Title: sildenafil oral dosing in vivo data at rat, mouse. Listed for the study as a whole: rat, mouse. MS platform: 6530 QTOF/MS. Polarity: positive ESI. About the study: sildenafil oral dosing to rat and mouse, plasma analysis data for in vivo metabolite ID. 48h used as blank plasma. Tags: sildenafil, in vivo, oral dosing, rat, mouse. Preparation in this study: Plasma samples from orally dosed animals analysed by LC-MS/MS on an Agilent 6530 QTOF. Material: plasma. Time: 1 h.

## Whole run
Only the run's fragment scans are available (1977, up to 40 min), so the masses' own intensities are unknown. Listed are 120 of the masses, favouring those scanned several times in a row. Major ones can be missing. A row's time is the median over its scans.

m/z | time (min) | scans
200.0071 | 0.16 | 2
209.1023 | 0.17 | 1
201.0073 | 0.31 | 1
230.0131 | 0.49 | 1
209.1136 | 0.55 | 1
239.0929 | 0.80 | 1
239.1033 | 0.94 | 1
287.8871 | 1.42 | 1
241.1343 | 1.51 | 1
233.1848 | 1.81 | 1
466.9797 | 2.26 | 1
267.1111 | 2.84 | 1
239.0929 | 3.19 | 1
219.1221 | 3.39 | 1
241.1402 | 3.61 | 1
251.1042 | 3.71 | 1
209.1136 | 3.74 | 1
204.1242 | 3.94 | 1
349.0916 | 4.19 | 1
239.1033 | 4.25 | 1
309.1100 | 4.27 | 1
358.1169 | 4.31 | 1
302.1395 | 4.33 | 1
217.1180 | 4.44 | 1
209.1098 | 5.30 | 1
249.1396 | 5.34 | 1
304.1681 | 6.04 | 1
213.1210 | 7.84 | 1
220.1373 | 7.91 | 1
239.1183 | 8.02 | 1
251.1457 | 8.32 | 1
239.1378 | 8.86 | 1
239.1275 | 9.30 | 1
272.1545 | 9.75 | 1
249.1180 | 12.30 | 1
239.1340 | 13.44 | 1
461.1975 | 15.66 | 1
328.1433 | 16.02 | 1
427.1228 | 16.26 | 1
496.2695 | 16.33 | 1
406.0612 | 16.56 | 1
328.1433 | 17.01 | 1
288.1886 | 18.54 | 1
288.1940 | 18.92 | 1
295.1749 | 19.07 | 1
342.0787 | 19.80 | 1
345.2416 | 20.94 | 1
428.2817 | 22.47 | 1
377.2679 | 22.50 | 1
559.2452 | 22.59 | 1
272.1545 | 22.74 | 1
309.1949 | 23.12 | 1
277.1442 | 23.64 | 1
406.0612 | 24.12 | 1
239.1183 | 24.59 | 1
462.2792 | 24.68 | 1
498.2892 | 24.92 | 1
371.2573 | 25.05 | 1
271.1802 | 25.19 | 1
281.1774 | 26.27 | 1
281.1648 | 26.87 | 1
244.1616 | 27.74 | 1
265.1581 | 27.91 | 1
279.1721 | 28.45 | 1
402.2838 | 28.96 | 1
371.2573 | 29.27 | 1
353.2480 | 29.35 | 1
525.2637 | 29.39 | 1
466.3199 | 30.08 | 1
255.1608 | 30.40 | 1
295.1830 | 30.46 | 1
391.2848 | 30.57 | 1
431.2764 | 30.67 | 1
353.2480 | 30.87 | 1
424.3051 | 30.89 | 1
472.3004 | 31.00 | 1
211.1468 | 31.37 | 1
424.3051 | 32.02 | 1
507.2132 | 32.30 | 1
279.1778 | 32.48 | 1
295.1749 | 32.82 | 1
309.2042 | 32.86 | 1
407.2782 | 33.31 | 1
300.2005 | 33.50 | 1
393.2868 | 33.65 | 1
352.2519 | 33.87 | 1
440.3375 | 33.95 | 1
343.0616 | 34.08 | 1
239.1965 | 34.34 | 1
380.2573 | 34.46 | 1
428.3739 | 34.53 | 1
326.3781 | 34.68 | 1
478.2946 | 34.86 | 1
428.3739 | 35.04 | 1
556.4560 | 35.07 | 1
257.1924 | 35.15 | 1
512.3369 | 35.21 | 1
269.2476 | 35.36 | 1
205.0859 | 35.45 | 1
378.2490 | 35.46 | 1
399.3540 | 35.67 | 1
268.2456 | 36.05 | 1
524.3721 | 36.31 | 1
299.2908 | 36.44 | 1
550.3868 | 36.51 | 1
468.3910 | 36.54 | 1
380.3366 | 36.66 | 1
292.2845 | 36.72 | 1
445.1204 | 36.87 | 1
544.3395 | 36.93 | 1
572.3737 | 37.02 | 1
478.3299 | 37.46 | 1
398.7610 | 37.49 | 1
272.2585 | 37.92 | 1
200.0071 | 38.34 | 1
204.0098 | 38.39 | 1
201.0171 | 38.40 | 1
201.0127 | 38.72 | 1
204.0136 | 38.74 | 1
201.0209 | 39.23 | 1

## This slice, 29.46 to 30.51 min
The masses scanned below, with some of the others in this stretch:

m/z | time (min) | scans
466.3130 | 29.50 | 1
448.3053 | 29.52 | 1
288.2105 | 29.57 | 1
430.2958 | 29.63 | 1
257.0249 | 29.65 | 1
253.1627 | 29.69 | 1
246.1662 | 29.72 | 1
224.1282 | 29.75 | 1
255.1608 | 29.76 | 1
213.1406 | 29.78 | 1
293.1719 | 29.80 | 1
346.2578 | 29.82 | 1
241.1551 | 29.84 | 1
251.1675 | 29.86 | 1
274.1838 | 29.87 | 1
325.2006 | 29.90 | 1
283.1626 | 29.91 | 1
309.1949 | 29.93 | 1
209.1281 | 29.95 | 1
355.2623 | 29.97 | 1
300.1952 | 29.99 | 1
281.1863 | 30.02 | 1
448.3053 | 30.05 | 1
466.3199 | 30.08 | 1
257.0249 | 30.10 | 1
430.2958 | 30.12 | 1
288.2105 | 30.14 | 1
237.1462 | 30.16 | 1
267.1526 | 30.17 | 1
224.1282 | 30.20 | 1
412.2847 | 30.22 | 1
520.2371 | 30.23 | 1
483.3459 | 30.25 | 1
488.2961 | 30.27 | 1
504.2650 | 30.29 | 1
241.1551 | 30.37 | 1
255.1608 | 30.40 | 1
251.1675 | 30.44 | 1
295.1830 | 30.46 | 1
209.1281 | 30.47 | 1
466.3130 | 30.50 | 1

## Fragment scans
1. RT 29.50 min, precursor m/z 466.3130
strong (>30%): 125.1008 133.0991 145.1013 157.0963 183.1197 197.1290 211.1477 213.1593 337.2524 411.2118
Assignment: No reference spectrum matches. No confident formula. Fragments with one fitting formula: 145.1013 C11H13+.

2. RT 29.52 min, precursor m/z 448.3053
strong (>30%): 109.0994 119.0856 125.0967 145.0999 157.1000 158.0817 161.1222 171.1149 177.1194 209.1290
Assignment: Composition C26H42NO5+; not identified further. Much of the strong signal is not assigned to this ion.

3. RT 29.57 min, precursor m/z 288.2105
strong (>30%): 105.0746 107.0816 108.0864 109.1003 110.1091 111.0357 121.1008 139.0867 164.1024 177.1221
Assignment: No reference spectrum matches. No confident formula.

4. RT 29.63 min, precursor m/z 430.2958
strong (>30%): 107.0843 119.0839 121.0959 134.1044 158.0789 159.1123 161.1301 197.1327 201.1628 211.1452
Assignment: Best ion formula, uncertain: C26H40NO4+. Much of the strong signal is not assigned to this ion.

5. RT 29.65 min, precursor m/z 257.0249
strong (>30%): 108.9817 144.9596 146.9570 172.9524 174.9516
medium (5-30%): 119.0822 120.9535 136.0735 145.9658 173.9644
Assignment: Likely inorganic or metal-containing ion.

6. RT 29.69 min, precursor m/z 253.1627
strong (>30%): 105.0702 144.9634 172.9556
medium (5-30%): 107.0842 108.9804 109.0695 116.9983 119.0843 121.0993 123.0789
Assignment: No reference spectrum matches. No confident formula. Fragments with one fitting formula: 105.0702 C8H9+.

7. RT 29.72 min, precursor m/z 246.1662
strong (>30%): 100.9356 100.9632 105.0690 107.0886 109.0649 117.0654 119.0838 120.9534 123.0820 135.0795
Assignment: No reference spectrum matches. No confident formula.

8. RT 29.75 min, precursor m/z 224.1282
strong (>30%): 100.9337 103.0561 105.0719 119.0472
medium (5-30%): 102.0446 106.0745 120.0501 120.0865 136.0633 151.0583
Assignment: Best ion formula, uncertain: C12H18NO3+. Much of the strong signal is not assigned to this ion.

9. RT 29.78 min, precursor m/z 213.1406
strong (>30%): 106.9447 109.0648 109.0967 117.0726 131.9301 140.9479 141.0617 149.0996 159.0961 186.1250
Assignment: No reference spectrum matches. No confident formula.

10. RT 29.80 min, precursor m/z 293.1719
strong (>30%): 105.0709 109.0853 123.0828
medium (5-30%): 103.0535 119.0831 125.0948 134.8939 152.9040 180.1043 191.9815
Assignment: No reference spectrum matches. No confident formula.

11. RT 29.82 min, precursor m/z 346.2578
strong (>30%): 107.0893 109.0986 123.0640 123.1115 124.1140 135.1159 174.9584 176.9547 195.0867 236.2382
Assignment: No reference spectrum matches. No confident formula.

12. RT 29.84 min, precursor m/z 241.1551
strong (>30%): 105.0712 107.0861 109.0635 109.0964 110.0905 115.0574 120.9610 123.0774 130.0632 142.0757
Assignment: Composition C12H21N2O3+; not identified further. Much of the strong signal is not assigned to this ion.

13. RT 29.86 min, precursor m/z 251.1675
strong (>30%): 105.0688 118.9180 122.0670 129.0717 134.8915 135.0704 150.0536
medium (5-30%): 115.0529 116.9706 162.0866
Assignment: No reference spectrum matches. No confident formula.

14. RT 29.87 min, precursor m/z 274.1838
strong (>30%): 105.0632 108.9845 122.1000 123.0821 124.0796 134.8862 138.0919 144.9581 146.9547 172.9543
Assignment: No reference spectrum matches. No confident formula.

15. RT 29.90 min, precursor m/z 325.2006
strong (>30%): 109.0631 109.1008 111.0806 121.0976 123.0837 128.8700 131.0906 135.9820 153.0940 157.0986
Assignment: Best ion formula, uncertain: C18H29O5+. Much of the strong signal is not assigned to this ion.

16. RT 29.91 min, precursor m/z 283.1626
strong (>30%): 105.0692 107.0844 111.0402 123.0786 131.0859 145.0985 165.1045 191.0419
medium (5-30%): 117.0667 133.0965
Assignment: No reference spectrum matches. No confident formula.

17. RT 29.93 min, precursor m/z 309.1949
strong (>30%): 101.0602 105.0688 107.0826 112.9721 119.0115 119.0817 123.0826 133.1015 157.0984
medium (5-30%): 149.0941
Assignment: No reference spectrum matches. No confident formula. Fragments with one fitting formula: 133.1015 C10H13+, 119.0817 C4H11N2O2+, 101.0602 C5H9O2+.

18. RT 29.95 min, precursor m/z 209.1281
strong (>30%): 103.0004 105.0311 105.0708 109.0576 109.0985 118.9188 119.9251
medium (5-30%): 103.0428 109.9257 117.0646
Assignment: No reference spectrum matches. No confident formula. Fragments with one fitting formula: 105.0708 C8H9+.

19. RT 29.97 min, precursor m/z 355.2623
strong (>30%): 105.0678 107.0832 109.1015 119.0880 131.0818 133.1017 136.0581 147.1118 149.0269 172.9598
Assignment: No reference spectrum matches. No confident formula. Fragments with one fitting formula: 133.1017 C10H13+, 131.0818 C5H11N2O2+, 109.1015 C8H13+.

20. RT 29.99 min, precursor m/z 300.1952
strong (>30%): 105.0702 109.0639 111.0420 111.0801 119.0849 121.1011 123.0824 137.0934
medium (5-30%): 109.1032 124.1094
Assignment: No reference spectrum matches. No confident formula. Fragments with one fitting formula: 121.1011 C9H13+, 119.0849 C9H11+, 105.0702 C8H9+.

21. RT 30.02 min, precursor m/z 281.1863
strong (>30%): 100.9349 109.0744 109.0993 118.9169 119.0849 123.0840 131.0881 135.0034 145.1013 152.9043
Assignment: Best ion formula, uncertain: C15H25N2O3+. Much of the strong signal is not assigned to this ion.

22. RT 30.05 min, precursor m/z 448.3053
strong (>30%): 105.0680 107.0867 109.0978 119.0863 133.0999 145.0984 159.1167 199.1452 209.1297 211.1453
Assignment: Composition C26H42NO5+; not identified further. This scan alone may not settle the call. Much of the strong signal is not assigned to this ion.

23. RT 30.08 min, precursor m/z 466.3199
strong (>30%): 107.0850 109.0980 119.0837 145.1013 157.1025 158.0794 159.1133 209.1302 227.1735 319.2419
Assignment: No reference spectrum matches. No confident formula. Fragments with one fitting formula: 159.1133 C7H15N2O2+, 145.1013 C11H13+, 107.0850 C8H11+.

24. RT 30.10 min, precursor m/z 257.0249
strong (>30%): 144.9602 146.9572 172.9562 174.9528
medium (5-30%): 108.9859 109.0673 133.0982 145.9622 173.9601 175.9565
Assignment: Likely inorganic or metal-containing ion.

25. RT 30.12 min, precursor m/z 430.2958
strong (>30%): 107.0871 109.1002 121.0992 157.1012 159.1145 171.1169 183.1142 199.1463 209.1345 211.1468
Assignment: Best ion formula, uncertain: C26H40NO4+. Much of the strong signal is not assigned to this ion.

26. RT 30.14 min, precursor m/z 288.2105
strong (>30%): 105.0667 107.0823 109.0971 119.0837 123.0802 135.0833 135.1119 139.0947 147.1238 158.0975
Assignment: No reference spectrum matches. No confident formula. Fragments with one fitting formula: 147.1238 C5H15N4O+.

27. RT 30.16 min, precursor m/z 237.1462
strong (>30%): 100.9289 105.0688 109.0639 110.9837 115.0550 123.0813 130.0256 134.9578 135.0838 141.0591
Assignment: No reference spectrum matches. No confident formula.

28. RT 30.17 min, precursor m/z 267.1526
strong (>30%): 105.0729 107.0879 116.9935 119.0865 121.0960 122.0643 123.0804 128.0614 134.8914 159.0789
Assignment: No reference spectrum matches. No confident formula. Fragments with one fitting formula: 119.0865 C9H11+.

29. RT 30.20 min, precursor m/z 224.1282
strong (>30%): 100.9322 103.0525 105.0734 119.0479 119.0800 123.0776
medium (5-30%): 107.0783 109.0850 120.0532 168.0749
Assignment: Best ion formula, uncertain: C12H18NO3+. Much of the strong signal is not assigned to this ion.

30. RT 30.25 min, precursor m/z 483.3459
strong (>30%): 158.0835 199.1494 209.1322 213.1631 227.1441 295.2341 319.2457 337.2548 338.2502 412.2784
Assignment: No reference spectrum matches. No confident formula.

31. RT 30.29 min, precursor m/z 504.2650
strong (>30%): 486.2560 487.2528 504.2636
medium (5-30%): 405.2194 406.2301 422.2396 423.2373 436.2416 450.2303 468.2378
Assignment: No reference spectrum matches. No confident formula. Precursor loses H2O to 486.2560.

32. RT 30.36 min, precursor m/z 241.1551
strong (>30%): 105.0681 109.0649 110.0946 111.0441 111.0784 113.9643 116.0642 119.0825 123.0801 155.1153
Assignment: Best ion formula, uncertain: C12H21N2O3+. Much of the strong signal is not assigned to this ion.

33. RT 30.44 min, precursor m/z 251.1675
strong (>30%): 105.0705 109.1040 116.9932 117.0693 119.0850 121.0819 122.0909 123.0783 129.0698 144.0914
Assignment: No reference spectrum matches. No confident formula.

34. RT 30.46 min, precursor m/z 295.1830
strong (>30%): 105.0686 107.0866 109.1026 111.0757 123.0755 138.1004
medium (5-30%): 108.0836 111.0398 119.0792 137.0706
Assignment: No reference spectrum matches. No confident formula.

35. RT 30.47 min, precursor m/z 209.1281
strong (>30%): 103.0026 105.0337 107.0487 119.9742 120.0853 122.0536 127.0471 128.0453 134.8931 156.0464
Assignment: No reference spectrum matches. No confident formula.

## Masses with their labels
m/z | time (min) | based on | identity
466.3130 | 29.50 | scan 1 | not assigned
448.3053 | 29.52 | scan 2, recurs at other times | probably C26H42NO5+ (the spectrum may be mixed) (perhaps background, or a peak's tail)
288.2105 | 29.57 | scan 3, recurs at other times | not assigned (perhaps background, or a peak's tail)
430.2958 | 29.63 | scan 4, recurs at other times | tentatively C26H40NO4+ (the spectrum may be mixed) (perhaps background, or a peak's tail)
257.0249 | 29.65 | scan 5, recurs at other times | probably an inorganic or metal-containing ion (perhaps background, or a peak's tail)
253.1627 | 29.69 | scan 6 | not assigned
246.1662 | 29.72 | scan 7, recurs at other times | not assigned (perhaps background, or a peak's tail)
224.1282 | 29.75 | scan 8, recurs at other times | tentatively C12H18NO3+ (the spectrum may be mixed) (perhaps background, or a peak's tail)
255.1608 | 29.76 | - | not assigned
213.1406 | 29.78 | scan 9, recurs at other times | not assigned (perhaps background, or a peak's tail)
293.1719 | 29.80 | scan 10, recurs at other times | not assigned (perhaps background, or a peak's tail)
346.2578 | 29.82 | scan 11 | not assigned
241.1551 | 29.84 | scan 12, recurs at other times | probably C12H21N2O3+ (the spectrum may be mixed) (perhaps background, or a peak's tail)
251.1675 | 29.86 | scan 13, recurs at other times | not assigned (perhaps background, or a peak's tail)
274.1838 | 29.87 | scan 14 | not assigned
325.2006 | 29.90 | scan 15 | tentatively C18H29O5+ (the spectrum may be mixed)
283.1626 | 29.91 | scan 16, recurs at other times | not assigned (perhaps background, or a peak's tail)
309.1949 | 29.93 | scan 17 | not assigned
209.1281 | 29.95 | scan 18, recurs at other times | not assigned (perhaps background, or a peak's tail)
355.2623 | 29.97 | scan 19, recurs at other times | not assigned (perhaps background, or a peak's tail)
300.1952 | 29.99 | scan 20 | not assigned
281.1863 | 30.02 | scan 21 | tentatively C15H25N2O3+ (the spectrum may be mixed)
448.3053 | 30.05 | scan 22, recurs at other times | probably C26H42NO5+ (the spectrum may be mixed) (perhaps background, or a peak's tail)
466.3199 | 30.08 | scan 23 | not assigned
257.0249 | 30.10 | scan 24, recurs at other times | probably an inorganic or metal-containing ion (perhaps background, or a peak's tail)
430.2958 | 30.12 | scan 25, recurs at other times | tentatively C26H40NO4+ (the spectrum may be mixed) (perhaps background, or a peak's tail)
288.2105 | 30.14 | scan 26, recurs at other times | not assigned (perhaps background, or a peak's tail)
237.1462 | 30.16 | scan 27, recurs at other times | not assigned (perhaps background, or a peak's tail)
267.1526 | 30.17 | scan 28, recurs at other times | not assigned (perhaps background, or a peak's tail)
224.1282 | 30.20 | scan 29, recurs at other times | tentatively C12H18NO3+ (the spectrum may be mixed) (perhaps background, or a peak's tail)
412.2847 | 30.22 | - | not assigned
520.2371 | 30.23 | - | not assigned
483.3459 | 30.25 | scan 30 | not assigned
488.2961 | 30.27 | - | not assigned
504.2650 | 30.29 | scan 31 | not assigned
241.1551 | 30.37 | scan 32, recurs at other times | tentatively C12H21N2O3+ (the spectrum may be mixed) (perhaps background, or a peak's tail)
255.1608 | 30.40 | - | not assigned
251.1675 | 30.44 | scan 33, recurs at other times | not assigned (perhaps background, or a peak's tail)
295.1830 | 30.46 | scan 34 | not assigned
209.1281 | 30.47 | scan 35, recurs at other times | not assigned (perhaps background, or a peak's tail)
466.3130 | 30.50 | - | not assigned